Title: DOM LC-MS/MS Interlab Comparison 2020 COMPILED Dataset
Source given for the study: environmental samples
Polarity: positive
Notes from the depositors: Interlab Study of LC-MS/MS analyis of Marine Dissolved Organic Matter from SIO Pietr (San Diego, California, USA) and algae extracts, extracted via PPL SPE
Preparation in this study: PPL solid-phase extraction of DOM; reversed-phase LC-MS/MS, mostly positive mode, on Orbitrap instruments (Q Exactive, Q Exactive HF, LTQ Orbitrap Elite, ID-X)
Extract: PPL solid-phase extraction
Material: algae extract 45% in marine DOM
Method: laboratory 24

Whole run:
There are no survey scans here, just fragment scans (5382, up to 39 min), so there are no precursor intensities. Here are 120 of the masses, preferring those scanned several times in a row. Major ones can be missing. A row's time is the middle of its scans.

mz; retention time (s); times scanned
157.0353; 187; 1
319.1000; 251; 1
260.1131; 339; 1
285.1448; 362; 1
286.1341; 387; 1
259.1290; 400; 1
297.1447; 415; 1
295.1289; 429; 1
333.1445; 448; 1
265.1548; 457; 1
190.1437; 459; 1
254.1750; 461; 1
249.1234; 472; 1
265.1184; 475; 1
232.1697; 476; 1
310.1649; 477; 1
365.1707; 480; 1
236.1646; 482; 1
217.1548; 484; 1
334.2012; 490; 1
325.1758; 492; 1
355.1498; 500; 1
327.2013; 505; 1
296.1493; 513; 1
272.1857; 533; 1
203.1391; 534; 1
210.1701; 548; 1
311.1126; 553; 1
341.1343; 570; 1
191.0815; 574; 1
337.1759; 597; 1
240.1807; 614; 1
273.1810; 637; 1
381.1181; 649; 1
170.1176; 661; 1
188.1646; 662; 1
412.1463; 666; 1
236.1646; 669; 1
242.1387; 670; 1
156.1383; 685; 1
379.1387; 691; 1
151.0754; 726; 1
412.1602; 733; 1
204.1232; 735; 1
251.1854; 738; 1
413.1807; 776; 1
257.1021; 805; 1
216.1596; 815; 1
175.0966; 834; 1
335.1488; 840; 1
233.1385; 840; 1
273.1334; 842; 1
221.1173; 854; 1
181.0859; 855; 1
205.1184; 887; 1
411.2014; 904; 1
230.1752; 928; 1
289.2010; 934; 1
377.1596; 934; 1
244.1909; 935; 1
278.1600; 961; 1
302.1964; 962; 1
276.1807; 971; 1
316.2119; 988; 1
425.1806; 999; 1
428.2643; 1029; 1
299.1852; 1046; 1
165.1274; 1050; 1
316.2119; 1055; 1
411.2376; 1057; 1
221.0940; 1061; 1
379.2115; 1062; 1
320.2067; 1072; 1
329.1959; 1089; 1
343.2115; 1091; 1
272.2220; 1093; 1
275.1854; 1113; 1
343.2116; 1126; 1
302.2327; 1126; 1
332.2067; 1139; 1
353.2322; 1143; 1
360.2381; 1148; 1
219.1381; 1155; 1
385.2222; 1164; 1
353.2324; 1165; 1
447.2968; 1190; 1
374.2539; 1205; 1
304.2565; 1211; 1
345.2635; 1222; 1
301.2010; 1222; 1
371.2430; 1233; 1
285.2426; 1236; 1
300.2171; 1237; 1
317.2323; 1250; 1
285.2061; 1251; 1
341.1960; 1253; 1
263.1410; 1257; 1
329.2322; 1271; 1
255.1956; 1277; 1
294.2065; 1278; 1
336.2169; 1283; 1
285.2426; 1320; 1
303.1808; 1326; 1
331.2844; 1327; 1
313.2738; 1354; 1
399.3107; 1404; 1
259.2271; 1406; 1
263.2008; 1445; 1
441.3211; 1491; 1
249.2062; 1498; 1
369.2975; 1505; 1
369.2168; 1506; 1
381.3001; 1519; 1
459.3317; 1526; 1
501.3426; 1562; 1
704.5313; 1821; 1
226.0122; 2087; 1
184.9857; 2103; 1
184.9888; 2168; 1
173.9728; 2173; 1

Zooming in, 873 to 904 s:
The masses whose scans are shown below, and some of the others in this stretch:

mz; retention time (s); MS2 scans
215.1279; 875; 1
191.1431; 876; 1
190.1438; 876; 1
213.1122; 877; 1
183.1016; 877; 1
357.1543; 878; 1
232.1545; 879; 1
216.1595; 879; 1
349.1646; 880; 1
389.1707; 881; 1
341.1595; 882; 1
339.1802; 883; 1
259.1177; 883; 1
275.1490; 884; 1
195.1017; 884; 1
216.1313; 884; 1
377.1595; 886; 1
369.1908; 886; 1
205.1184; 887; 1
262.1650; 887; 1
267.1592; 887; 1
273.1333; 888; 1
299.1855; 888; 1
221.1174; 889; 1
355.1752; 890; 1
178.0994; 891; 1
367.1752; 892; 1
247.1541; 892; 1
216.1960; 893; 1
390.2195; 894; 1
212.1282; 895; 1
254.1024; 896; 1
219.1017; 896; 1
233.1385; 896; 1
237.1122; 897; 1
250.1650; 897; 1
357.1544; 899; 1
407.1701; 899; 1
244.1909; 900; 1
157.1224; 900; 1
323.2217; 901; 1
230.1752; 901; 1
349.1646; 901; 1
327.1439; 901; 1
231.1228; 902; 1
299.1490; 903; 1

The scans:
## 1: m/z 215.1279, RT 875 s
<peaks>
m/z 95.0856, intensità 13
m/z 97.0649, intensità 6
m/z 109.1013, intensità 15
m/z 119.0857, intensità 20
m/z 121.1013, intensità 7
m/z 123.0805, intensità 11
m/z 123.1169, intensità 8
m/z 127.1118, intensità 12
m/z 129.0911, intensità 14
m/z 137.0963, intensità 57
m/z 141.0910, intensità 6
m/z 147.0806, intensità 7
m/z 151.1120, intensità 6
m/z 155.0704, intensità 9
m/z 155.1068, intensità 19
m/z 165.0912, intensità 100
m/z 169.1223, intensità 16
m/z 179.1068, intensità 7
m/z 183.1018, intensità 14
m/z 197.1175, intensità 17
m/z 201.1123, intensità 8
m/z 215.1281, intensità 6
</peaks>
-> Composition C11H19O4+; not identified further.
Peak assignments: 95.0856 C7H11+ | 97.0649 C6H9O+ | 109.1013 C8H13+ | 119.0857 C9H11+ | 121.1013 C9H13+ loss of C2H6O4 | 123.0805 C8H11O+ loss of C3H8O3 | 123.1169 C9H15+ loss of C2H4O4 | 127.1118 C8H15O+ loss of C3H4O3 | 129.0911 C7H13O2+ loss of C4H6O2 | 137.0963 C9H13O+ loss of C2H6O3 | 141.0910 C8H13O2+ loss of C3H6O2 | 147.0806 C10H11O+ | 151.1120 C10H15O+ loss of CH2O2 + H2O | 155.0704 C8H11O3+ loss of C3H8O | 155.1068 C9H15O2+ loss of C2H4O2 | 165.0912 C10H13O2+ | 169.1223 C10H17O2+ loss of CH2O2 | 179.1068 C11H15O2+ loss of 2 H2O | 183.1018 C10H15O3+ loss of CH4O | 197.1175 C11H17O3+ loss of H2O | 201.1123 C10H17O4+ loss of CH2 | 215.1281 precursor

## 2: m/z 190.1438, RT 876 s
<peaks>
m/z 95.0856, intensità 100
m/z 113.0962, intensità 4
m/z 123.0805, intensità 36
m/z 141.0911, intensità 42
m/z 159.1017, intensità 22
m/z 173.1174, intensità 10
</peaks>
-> Composition C9H20NO3+; not identified further.
Peak assignments: 95.0856 C7H11+ | 113.0962 C7H13O+ loss of C2H7NO2 | 123.0805 C8H11O+ | 141.0911 C8H13O2+ | 159.1017 C8H15O3+ loss of CH5N | 173.1174 C9H17O3+ loss of NH3

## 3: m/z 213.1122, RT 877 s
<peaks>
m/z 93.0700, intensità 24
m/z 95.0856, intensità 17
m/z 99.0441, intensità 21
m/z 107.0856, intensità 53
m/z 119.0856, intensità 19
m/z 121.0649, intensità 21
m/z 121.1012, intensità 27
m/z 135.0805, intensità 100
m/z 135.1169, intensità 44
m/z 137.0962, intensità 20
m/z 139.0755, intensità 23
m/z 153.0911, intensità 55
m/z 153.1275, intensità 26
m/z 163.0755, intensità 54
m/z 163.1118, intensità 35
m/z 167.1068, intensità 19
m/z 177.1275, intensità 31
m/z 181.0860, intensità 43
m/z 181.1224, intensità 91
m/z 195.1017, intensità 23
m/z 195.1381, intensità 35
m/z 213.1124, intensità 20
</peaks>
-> Composition C11H17O4+; not identified further.
Peak assignments: 93.0700 C7H9+ | 95.0856 C7H11+ | 99.0441 C5H7O2+ | 107.0856 C8H11+ | 119.0856 C9H11+ loss of C2H6O4 | 121.0649 C8H9O+ loss of C3H8O3 | 121.1012 C9H13+ loss of C2H4O4 | 135.0805 C9H11O+ loss of C2H6O3 | 135.1169 C10H15+ loss of CH2O4 | 137.0962 C9H13O+ loss of C2H4O3 | 139.0755 C8H11O2+ loss of C3H6O2 | 153.0911 C9H13O2+ loss of C2H4O2 | 163.0755 C10H11O2+ | 167.1068 C10H15O2+ loss of CH2O2 | 181.0860 C10H13O3+ loss of CH4O | 195.1017 C11H15O3+ loss of H2O | 213.1124 precursor

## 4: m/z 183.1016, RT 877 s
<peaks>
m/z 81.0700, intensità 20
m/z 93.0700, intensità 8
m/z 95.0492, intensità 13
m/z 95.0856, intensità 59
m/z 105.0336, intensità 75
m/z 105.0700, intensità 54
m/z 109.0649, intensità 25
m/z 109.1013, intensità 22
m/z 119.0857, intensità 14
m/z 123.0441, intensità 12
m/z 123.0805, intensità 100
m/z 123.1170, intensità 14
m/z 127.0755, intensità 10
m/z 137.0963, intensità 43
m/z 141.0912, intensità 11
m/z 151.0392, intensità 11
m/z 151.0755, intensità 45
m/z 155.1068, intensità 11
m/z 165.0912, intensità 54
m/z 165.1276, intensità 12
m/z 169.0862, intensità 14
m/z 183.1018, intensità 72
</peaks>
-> Composition C10H15O3+; not identified further.
Peak assignments: 81.0700 C6H9+ | 93.0700 C7H9+ loss of C3H6O3 | 95.0492 C6H7O+ loss of C4H8O2 | 95.0856 C7H11+ loss of C3H4O3 | 105.0336 C7H5O+ | 105.0700 C8H9+ loss of C2H6O3 | 109.0649 C7H9O+ loss of C3H6O2 | 109.1013 C8H13+ loss of C2H2O3 | 119.0857 C9H11+ loss of CH2O2 + H2O | 123.0441 C7H7O2+ loss of C3H8O | 123.0805 C8H11O+ loss of C2H4O2 | 127.0755 C7H11O2+ loss of C3H4O | 137.0963 C9H13O+ loss of CH2O2 | 141.0912 C8H13O2+ loss of C2H2O | 151.0755 C9H11O2+ loss of CH4O | 155.1068 C9H15O2+ loss of CO | 165.0912 C10H13O2+ loss of H2O | 169.0862 C9H13O3+ loss of CH2 | 183.1018 precursor

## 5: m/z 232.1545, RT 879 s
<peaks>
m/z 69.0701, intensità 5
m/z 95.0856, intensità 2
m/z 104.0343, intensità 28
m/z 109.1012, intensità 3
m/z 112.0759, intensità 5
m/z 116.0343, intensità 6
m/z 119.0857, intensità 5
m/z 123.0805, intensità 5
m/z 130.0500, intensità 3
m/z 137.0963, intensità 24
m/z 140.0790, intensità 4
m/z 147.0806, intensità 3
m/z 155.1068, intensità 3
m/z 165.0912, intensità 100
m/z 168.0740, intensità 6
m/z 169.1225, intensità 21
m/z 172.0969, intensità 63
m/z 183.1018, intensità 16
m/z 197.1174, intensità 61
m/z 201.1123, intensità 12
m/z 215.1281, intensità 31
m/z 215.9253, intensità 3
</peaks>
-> Composition C11H22NO4+; not identified further.
Peak assignments: 69.0701 C5H9+ | 119.0857 C9H11+ | 123.0805 C8H11O+ | 137.0963 C9H13O+ | 165.0912 C10H13O2+ | 169.1225 C10H17O2+ loss of CH5NO2 | 172.0969 C8H14NO3+ loss of C3H8O | 183.1018 C10H15O3+ | 197.1174 C11H17O3+ loss of H2O + NH3 | 201.1123 C10H17O4+ loss of CH5N | 215.1281 C11H19O4+ loss of NH3

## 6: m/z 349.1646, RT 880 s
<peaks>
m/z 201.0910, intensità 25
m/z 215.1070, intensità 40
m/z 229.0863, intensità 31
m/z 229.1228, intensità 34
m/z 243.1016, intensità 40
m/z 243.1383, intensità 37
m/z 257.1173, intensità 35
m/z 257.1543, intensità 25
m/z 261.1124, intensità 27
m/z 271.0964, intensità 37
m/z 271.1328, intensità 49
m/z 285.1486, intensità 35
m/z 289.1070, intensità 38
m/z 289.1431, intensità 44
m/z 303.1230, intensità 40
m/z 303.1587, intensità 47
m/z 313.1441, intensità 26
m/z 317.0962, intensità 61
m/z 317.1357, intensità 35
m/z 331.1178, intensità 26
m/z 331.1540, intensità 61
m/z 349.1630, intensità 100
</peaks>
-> Ion C19H25O6+, likely [M+H]+ of C19H24O6; structure open.
Peak assignments: 201.0910 C13H13O2+ | 215.1070 C14H15O2+ | 229.0863 C14H13O3+ | 229.1228 C15H17O2+ | 243.1016 C15H15O3+ | 243.1383 C16H19O2+ | 257.1173 C16H17O3+ loss of C3H8O3 | 257.1543 C17H21O2+ loss of C2H4O4 | 261.1124 C15H17O4+ loss of C4H8O2 | 271.0964 C16H15O4+ | 271.1328 C17H19O3+ loss of C2H6O3 | 285.1486 C18H21O3+ loss of CH2O2 + H2O | 289.1070 C16H17O5+ loss of C3H8O | 289.1431 C17H21O4+ loss of C2H4O2 | 303.1230 C17H19O5+ loss of C2H6O | 303.1587 C18H23O4+ loss of CH2O2 | 313.1441 C19H21O4+ loss of 2 H2O | 331.1540 C19H23O5+ loss of H2O | 349.1630 precursor

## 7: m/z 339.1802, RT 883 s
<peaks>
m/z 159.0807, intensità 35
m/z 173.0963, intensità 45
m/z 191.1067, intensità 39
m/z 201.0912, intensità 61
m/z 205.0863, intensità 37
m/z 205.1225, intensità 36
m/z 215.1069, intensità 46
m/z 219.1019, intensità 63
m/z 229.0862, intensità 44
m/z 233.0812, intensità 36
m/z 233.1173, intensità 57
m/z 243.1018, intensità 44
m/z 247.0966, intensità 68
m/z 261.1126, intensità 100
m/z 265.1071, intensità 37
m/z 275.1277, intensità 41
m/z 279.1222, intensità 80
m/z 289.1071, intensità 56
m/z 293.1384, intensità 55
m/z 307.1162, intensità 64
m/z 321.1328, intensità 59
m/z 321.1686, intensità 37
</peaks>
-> Ion C18H27O6+, likely [M+H]+ of C18H26O6; structure open.
Peak assignments: 159.0807 C11H11O+ | 173.0963 C12H13O+ | 191.1067 C12H15O2+ | 205.0863 C12H13O3+ | 205.1225 C13H17O2+ | 219.1019 C13H15O3+ | 233.1173 C14H17O3+ | 243.1018 C15H15O3+ | 261.1126 C15H17O4+ | 265.1071 C14H17O5+ loss of C4H10O | 275.1277 C16H19O4+ | 279.1222 C15H19O5+ loss of C3H8O | 293.1384 C16H21O5+ loss of C2H6O

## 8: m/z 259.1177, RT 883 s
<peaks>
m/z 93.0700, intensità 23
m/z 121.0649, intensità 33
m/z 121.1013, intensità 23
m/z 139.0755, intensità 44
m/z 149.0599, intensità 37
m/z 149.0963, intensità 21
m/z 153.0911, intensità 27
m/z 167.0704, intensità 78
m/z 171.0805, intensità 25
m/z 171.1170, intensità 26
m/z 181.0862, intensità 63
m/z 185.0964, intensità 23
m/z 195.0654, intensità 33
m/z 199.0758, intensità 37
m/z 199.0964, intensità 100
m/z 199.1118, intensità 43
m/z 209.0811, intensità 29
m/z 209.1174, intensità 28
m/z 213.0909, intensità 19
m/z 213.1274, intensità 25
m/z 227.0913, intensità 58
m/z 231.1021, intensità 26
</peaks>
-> Ion C12H19O6+, likely [M+H]+ of C12H18O6; structure open.
Peak assignments: 93.0700 C7H9+ | 121.0649 C8H9O+ | 121.1013 C9H13+ | 139.0755 C8H11O2+ | 149.0599 C9H9O2+ | 149.0963 C10H13O+ | 153.0911 C9H13O2+ | 167.0704 C9H11O3+ loss of C3H8O3 | 181.0862 C10H13O3+ loss of C2H6O3 | 195.0654 C10H11O4+ | 199.0964 C10H15O4+ loss of C2H4O2 | 209.0811 C11H13O4+ | 227.0913 C11H15O5+ loss of CH4O

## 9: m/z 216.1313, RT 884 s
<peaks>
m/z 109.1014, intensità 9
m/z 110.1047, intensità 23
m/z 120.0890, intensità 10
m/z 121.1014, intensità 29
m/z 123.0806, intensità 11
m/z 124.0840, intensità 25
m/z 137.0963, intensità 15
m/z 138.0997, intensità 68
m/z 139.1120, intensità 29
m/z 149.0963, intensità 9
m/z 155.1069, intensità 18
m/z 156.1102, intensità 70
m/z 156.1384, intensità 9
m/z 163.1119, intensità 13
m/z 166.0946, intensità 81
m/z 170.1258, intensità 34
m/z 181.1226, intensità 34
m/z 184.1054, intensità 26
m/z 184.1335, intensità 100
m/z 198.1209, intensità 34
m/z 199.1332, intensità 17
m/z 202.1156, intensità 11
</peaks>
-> Composition C11H19O4+; not identified further. What was isolated is the M+1 isotope of that ion.

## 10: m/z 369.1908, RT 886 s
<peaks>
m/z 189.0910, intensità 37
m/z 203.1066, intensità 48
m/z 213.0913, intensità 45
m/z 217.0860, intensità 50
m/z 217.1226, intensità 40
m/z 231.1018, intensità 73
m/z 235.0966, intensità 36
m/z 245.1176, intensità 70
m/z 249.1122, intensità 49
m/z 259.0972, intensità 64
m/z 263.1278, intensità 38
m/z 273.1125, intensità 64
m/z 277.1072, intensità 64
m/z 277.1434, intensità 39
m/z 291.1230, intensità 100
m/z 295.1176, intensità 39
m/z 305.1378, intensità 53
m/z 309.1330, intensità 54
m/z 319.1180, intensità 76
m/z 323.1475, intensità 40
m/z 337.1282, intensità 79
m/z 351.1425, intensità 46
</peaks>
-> Ion C19H29O7+, likely [M+H]+ of C19H28O7; structure open.
Peak assignments: 189.0910 C12H13O2+ | 203.1066 C13H15O2+ | 217.1226 C14H17O2+ | 235.0966 C13H15O4+ | 249.1122 C14H17O4+ | 263.1278 C15H19O4+ | 273.1125 C16H17O4+ | 277.1434 C16H21O4+ loss of C3H8O3 | 291.1230 C16H19O5+ | 295.1176 C15H19O6+ loss of C4H10O | 305.1378 C17H21O5+ | 309.1330 C16H21O6+ loss of C3H8O

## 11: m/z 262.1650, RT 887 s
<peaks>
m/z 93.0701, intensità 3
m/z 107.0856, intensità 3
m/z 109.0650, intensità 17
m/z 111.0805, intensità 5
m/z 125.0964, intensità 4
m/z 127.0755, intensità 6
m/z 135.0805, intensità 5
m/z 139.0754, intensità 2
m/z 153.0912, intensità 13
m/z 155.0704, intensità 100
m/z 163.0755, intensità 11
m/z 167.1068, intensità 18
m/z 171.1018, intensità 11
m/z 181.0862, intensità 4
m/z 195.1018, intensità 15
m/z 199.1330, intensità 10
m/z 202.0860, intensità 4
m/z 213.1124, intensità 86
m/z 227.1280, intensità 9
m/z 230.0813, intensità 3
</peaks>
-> Ion C12H24NO5+, likely [M+NH4]+ of C12H20O5; structure open.
Peak assignments: 109.0650 C7H9O+ | 111.0805 C7H11O+ | 127.0755 C7H11O2+ | 135.0805 C9H11O+ | 153.0912 C9H13O2+ | 163.0755 C10H11O2+ | 167.1068 C10H15O2+ | 171.1018 C9H15O3+ loss of C3H9NO2 | 195.1018 C11H15O3+ | 199.1330 C11H19O3+ loss of CH5NO2 | 213.1124 C11H17O4+ | 227.1280 C12H19O4+ loss of H2O + NH3

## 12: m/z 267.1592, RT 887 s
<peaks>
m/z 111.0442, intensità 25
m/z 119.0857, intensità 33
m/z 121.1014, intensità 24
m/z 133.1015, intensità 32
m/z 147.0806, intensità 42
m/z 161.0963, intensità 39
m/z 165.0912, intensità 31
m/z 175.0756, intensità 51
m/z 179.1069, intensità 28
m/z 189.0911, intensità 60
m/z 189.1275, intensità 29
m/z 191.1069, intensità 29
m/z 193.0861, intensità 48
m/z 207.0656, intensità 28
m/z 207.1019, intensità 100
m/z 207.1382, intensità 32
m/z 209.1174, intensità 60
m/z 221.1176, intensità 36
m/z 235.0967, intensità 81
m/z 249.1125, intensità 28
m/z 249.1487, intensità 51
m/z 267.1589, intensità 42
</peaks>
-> Ion C15H23O4+, likely [M+H]+ of C15H22O4; structure open.
Peak assignments: 111.0442 C6H7O2+ | 119.0857 C9H11+ | 121.1014 C9H13+ | 133.1015 C10H13+ | 147.0806 C10H11O+ | 161.0963 C11H13O+ | 165.0912 C10H13O2+ | 179.1069 C11H15O2+ loss of C4H8O2 | 189.0911 C12H13O2+ | 189.1275 C13H17O+ loss of C2H6O3 | 191.1069 C12H15O2+ loss of C3H8O2 | 193.0861 C11H13O3+ loss of C4H10O | 207.1019 C12H15O3+ loss of C3H8O | 207.1382 C13H19O2+ loss of C2H4O2 | 209.1174 C12H17O3+ loss of C3H6O | 221.1176 C13H17O3+ loss of C2H6O | 249.1487 C15H21O3+ loss of H2O | 267.1589 precursor
Possible structures for C15H22O4 [M+H]+ (probability): 11% CC1=COC2OC3(C)CCC4C(C)CCC1C24OO3 | 89% other

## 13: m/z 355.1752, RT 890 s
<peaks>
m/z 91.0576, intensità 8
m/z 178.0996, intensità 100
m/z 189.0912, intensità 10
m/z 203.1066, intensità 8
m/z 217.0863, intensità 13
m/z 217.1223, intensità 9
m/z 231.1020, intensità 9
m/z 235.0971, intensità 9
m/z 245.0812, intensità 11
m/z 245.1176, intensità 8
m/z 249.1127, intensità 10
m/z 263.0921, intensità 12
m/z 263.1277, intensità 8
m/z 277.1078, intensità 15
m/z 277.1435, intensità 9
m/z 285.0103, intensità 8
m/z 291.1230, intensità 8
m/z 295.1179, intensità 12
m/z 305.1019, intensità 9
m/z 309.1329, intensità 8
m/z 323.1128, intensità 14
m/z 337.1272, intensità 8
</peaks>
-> Ion C18H27O7+, likely [M+H]+ of C18H26O7; structure open.
Peak assignments: 178.0996 C11H14O2+• | 189.0912 C12H13O2+ | 203.1066 C13H15O2+ | 217.1223 C14H17O2+ | 235.0971 C13H15O4+ | 245.1176 C15H17O3+ | 249.1127 C14H17O4+ | 263.1277 C15H19O4+ loss of C3H8O3 | 277.1078 C15H17O5+ | 277.1435 C16H21O4+ loss of C2H6O3 | 291.1230 C16H19O5+ | 295.1179 C15H19O6+ loss of C3H8O | 309.1329 C16H21O6+ loss of C2H6O

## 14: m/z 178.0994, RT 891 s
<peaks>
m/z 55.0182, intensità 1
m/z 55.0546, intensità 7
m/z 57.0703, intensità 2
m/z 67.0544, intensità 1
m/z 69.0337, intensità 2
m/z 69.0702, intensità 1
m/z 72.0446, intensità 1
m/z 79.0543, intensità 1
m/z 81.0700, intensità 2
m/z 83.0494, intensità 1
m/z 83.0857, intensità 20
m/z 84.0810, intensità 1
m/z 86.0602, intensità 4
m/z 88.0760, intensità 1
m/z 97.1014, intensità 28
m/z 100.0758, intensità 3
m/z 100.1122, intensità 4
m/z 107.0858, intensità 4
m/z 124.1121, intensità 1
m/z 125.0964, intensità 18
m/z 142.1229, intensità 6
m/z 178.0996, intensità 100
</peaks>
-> [M+H]+ of C8H16ClNO; best candidate, uncertain: 8-chlorooctanamide, NC(=O)CCCCCCCCl.
Peak assignments: 55.0182 C3H3O+ | 55.0546 C4H7+ | 57.0703 C4H9+ | 69.0337 C4H5O+ | 69.0702 C5H9+ | 81.0700 C6H9+ | 83.0857 C6H11+ loss of C2H6ClNO | 86.0602 C4H8NO+ loss of C4H9Cl | 97.1014 C7H13+ loss of CH4ClNO | 100.0758 C5H10NO+ loss of C3H7Cl | 100.1122 C6H14N+ loss of C2H3ClO | 142.1229 C8H16NO+ loss of HCl | 178.0996 precursor
Possible structures for C8H16ClNO [M+H]+ (probability): 63% 8-chlorooctanamide, NC(=O)CCCCCCCCl | 37% other

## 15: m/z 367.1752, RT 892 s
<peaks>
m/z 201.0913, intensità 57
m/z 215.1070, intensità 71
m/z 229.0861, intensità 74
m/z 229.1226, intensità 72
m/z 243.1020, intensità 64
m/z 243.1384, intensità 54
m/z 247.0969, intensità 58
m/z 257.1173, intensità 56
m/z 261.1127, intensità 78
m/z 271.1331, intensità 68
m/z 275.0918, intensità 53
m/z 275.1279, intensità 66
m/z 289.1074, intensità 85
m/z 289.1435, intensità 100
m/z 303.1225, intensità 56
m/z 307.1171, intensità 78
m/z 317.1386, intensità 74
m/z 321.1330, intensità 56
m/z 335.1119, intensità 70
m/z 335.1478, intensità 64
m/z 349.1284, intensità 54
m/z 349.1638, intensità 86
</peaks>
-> Ion C19H27O7+, likely [M+H]+ of C19H26O7; structure open.
Peak assignments: 201.0913 C13H13O2+ | 215.1070 C14H15O2+ | 229.1226 C15H17O2+ | 243.1384 C16H19O2+ | 247.0969 C14H15O4+ | 257.1173 C16H17O3+ | 261.1127 C15H17O4+ | 271.1331 C17H19O3+ | 275.1279 C16H19O4+ loss of C3H8O3 | 289.1074 C16H17O5+ | 289.1435 C17H21O4+ loss of C2H6O3 | 303.1225 C17H19O5+ | 307.1171 C16H19O6+ loss of C3H8O | 317.1386 C18H21O5+ | 321.1330 C17H21O6+ loss of C2H6O

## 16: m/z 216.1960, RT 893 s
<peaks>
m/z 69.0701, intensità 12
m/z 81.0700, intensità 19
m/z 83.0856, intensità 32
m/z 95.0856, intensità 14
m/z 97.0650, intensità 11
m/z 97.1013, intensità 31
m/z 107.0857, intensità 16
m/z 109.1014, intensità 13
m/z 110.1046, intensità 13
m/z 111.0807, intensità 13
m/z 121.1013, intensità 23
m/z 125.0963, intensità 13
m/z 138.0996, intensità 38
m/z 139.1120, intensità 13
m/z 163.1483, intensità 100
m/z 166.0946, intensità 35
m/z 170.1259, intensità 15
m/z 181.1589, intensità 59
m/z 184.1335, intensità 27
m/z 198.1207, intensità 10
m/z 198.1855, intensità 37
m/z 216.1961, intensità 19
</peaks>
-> Ion C12H26NO2+, likely [M+H]+ of C12H25NO2; structure open.
Peak assignments: 69.0701 C5H9+ | 81.0700 C6H9+ | 83.0856 C6H11+ | 95.0856 C7H11+ | 97.0650 C6H9O+ | 97.1013 C7H13+ | 107.0857 C8H11+ | 109.1014 C8H13+ | 111.0807 C7H11O+ | 121.1013 C9H13+ | 139.1120 C9H15O+ | 163.1483 C12H19+ loss of 2 H2O + NH3 | 181.1589 C12H21O+ loss of H2O + NH3 | 198.1855 C12H24NO+ loss of H2O | 216.1961 precursor
Possible structures for C12H25NO2 [M+H]+ (probability): 16% 12-hydroxydodecanamide, NC(=O)CCCCCCCCCCCO | 4% 12-Aminododecanoic acid, NCCCCCCCCCCCC(=O)O | 80% other

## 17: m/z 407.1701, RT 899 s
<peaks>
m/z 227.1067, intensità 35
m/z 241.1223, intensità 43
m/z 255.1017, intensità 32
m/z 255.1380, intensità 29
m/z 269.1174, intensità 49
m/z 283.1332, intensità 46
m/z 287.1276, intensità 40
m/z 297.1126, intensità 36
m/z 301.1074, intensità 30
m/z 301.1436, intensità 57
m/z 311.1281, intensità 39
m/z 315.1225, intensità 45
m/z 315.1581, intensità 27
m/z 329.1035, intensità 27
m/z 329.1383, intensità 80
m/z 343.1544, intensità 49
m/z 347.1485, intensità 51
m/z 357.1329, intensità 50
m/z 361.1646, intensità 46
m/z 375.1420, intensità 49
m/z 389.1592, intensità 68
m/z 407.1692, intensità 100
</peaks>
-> Ion C21H27O8+, likely [M+H]+ of C21H26O8; structure open.
Peak assignments: 227.1067 C15H15O2+ | 241.1223 C16H17O2+ | 255.1017 C16H15O3+ | 255.1380 C17H19O2+ | 269.1174 C17H17O3+ | 283.1332 C18H19O3+ | 287.1276 C17H19O4+ | 297.1126 C18H17O4+ | 301.1074 C17H17O5+ | 301.1436 C18H21O4+ | 311.1281 C19H19O4+ | 315.1225 C18H19O5+ loss of C3H8O3 | 329.1383 C19H21O5+ loss of C2H6O3 | 343.1544 C20H23O5+ loss of CH2O2 + H2O | 347.1485 C19H23O6+ loss of C2H4O2 | 357.1329 C20H21O6+ | 361.1646 C20H25O6+ loss of CH2O2 | 389.1592 C21H25O7+ loss of H2O | 407.1692 precursor

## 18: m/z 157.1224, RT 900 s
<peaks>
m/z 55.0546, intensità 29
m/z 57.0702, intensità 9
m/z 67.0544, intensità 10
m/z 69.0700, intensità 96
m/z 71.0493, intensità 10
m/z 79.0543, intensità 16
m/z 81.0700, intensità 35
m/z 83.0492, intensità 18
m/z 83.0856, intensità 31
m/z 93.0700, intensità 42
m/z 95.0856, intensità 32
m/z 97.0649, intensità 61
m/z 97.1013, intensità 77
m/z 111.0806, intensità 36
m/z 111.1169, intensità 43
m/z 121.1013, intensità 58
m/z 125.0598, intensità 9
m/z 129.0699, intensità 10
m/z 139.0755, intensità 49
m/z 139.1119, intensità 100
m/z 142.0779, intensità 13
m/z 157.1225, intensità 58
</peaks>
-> Ion C9H17O2+, likely [M+H]+ of C9H16O2; structure open.
Peak assignments: 55.0546 C4H7+ | 57.0702 C4H9+ | 67.0544 C5H7+ loss of C4H10O2 | 69.0700 C5H9+ loss of C4H8O2 | 71.0493 C4H7O+ loss of C5H10O | 79.0543 C6H7+ | 81.0700 C6H9+ loss of C3H8O2 | 83.0492 C5H7O+ loss of C4H10O | 83.0856 C6H11+ loss of C3H6O2 | 93.0700 C7H9+ | 95.0856 C7H11+ loss of C2H6O2 | 97.0649 C6H9O+ loss of C3H8O | 97.1013 C7H13+ loss of C2H4O2 | 111.0806 C7H11O+ loss of C2H6O | 111.1169 C8H15+ loss of CH2O2 | 121.1013 C9H13+ loss of 2 H2O | 139.1119 C9H15O+ loss of H2O | 157.1225 precursor

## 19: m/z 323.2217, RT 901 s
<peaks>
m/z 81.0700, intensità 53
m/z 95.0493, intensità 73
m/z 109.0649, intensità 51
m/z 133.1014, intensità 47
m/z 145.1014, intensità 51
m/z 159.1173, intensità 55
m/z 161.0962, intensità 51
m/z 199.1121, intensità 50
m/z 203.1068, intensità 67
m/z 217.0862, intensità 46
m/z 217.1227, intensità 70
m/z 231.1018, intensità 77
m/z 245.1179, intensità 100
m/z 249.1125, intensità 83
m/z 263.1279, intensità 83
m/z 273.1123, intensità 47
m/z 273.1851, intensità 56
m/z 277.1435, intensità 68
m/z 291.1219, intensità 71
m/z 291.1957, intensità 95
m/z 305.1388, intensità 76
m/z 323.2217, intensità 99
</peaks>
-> Best ion formula, uncertain: C19H31O4+.

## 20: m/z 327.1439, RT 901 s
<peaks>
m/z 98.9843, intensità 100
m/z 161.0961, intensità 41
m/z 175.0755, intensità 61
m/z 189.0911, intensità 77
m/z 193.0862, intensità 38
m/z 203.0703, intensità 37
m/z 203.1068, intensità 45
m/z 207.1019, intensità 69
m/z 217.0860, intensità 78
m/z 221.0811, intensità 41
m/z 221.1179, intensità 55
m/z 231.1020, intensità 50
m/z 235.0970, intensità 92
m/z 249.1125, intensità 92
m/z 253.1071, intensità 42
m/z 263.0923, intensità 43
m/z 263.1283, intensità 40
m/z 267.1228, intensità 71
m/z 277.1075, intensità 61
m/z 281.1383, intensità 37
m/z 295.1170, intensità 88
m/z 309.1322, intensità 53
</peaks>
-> Ion C16H23O7+, likely [M+H]+ of C16H22O7; structure open.
Peak assignments: 161.0961 C11H13O+ | 175.0755 C11H11O2+ | 189.0911 C12H13O2+ | 193.0862 C11H13O3+ | 203.1068 C13H15O2+ | 207.1019 C12H15O3+ | 217.0860 C13H13O3+ | 221.0811 C12H13O4+ | 221.1179 C13H17O3+ | 231.1020 C14H15O3+ | 235.0970 C13H15O4+ loss of C3H8O3 | 249.1125 C14H17O4+ loss of C2H6O3 | 253.1071 C13H17O5+ loss of C3H6O2 | 263.0923 C14H15O5+ | 263.1283 C15H19O4+ loss of CH2O2 + H2O | 267.1228 C14H19O5+ loss of C2H4O2 | 277.1075 C15H17O5+ | 281.1383 C15H21O5+ loss of CH2O2 | 295.1170 C15H19O6+ loss of CH4O

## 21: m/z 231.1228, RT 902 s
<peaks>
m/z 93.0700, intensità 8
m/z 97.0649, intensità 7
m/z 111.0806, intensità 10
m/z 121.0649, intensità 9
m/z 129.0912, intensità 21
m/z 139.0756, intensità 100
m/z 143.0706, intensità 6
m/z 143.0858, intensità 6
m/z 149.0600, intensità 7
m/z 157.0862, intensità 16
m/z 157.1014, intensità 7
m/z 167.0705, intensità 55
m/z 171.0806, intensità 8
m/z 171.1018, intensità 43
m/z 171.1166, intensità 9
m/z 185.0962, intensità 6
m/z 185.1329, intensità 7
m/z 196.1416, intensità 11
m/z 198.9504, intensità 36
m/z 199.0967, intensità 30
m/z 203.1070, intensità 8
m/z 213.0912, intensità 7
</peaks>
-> Ion C11H19O5+, likely [M+H]+ of C11H18O5; structure open.
Peak assignments: 93.0700 C7H9+ | 97.0649 C6H9O+ | 111.0806 C7H11O+ | 121.0649 C8H9O+ | 129.0912 C7H13O2+ | 139.0756 C8H11O2+ loss of C3H8O3 | 143.0706 C7H11O3+ loss of C4H8O2 | 149.0600 C9H9O2+ | 157.0862 C8H13O3+ loss of C3H6O2 | 167.0705 C9H11O3+ | 171.1018 C9H15O3+ loss of C2H4O2 | 199.0967 C10H15O4+ loss of CH4O

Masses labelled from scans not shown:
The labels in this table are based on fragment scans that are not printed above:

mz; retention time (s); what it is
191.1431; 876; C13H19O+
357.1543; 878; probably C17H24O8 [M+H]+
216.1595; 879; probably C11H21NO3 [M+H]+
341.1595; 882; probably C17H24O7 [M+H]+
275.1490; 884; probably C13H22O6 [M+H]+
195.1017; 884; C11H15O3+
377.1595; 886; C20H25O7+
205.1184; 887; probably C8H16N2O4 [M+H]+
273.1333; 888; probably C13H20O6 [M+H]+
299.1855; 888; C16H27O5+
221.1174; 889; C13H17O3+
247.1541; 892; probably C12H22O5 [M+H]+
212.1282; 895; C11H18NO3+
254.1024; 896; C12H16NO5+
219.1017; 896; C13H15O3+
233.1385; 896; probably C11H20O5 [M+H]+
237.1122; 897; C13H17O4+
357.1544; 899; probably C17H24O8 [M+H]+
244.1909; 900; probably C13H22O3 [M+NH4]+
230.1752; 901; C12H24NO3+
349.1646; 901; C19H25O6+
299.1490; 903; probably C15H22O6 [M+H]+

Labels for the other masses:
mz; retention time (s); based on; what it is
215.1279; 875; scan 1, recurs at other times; C11H19O4+ (perhaps background, or a peak's tail)
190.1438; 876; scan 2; C9H20NO3+
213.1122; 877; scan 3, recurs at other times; C11H17O4+ (perhaps background, or a peak's tail)
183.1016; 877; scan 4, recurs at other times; C10H15O3+ (perhaps background, or a peak's tail)
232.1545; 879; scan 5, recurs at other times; C11H22NO4+ (perhaps background, or a peak's tail)
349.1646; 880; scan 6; probably C19H24O6 [M+H]+
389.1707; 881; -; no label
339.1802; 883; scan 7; probably C18H26O6 [M+H]+
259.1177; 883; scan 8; probably C12H18O6 [M+H]+
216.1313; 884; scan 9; perhaps an isotope peak of C11H19O4+
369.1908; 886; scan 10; probably C19H28O7 [M+H]+
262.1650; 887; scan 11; probably C12H20O5 [M+NH4]+
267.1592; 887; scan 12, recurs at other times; probably C15H22O4 [M+H]+ (perhaps background, or a peak's tail)
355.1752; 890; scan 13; probably C18H26O7 [M+H]+
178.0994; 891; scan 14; tentatively 8-chlorooctanamide, C8H16ClNO [M+H]+
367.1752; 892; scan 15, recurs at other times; probably C19H26O7 [M+H]+ (perhaps background, or a peak's tail)
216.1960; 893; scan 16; probably C12H25NO2 [M+H]+
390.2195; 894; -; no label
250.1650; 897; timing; probably [M+NH4]+ of the molecule that gives 233.1385 (C11H20O5)
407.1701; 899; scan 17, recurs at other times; probably C21H26O8 [M+H]+ (perhaps background, or a peak's tail)
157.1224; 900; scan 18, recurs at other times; probably C9H16O2 [M+H]+ (perhaps background, or a peak's tail)
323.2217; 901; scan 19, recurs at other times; tentatively C19H31O4+ (perhaps background, or a peak's tail)
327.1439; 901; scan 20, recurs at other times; probably C16H22O7 [M+H]+ (perhaps background, or a peak's tail)
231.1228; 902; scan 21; probably C11H18O5 [M+H]+

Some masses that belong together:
- At 896 s, 2 masses probably come from one molecule, C11H20O5: 233.1385 [M+H]+ and 250.1650 [M+NH4]+.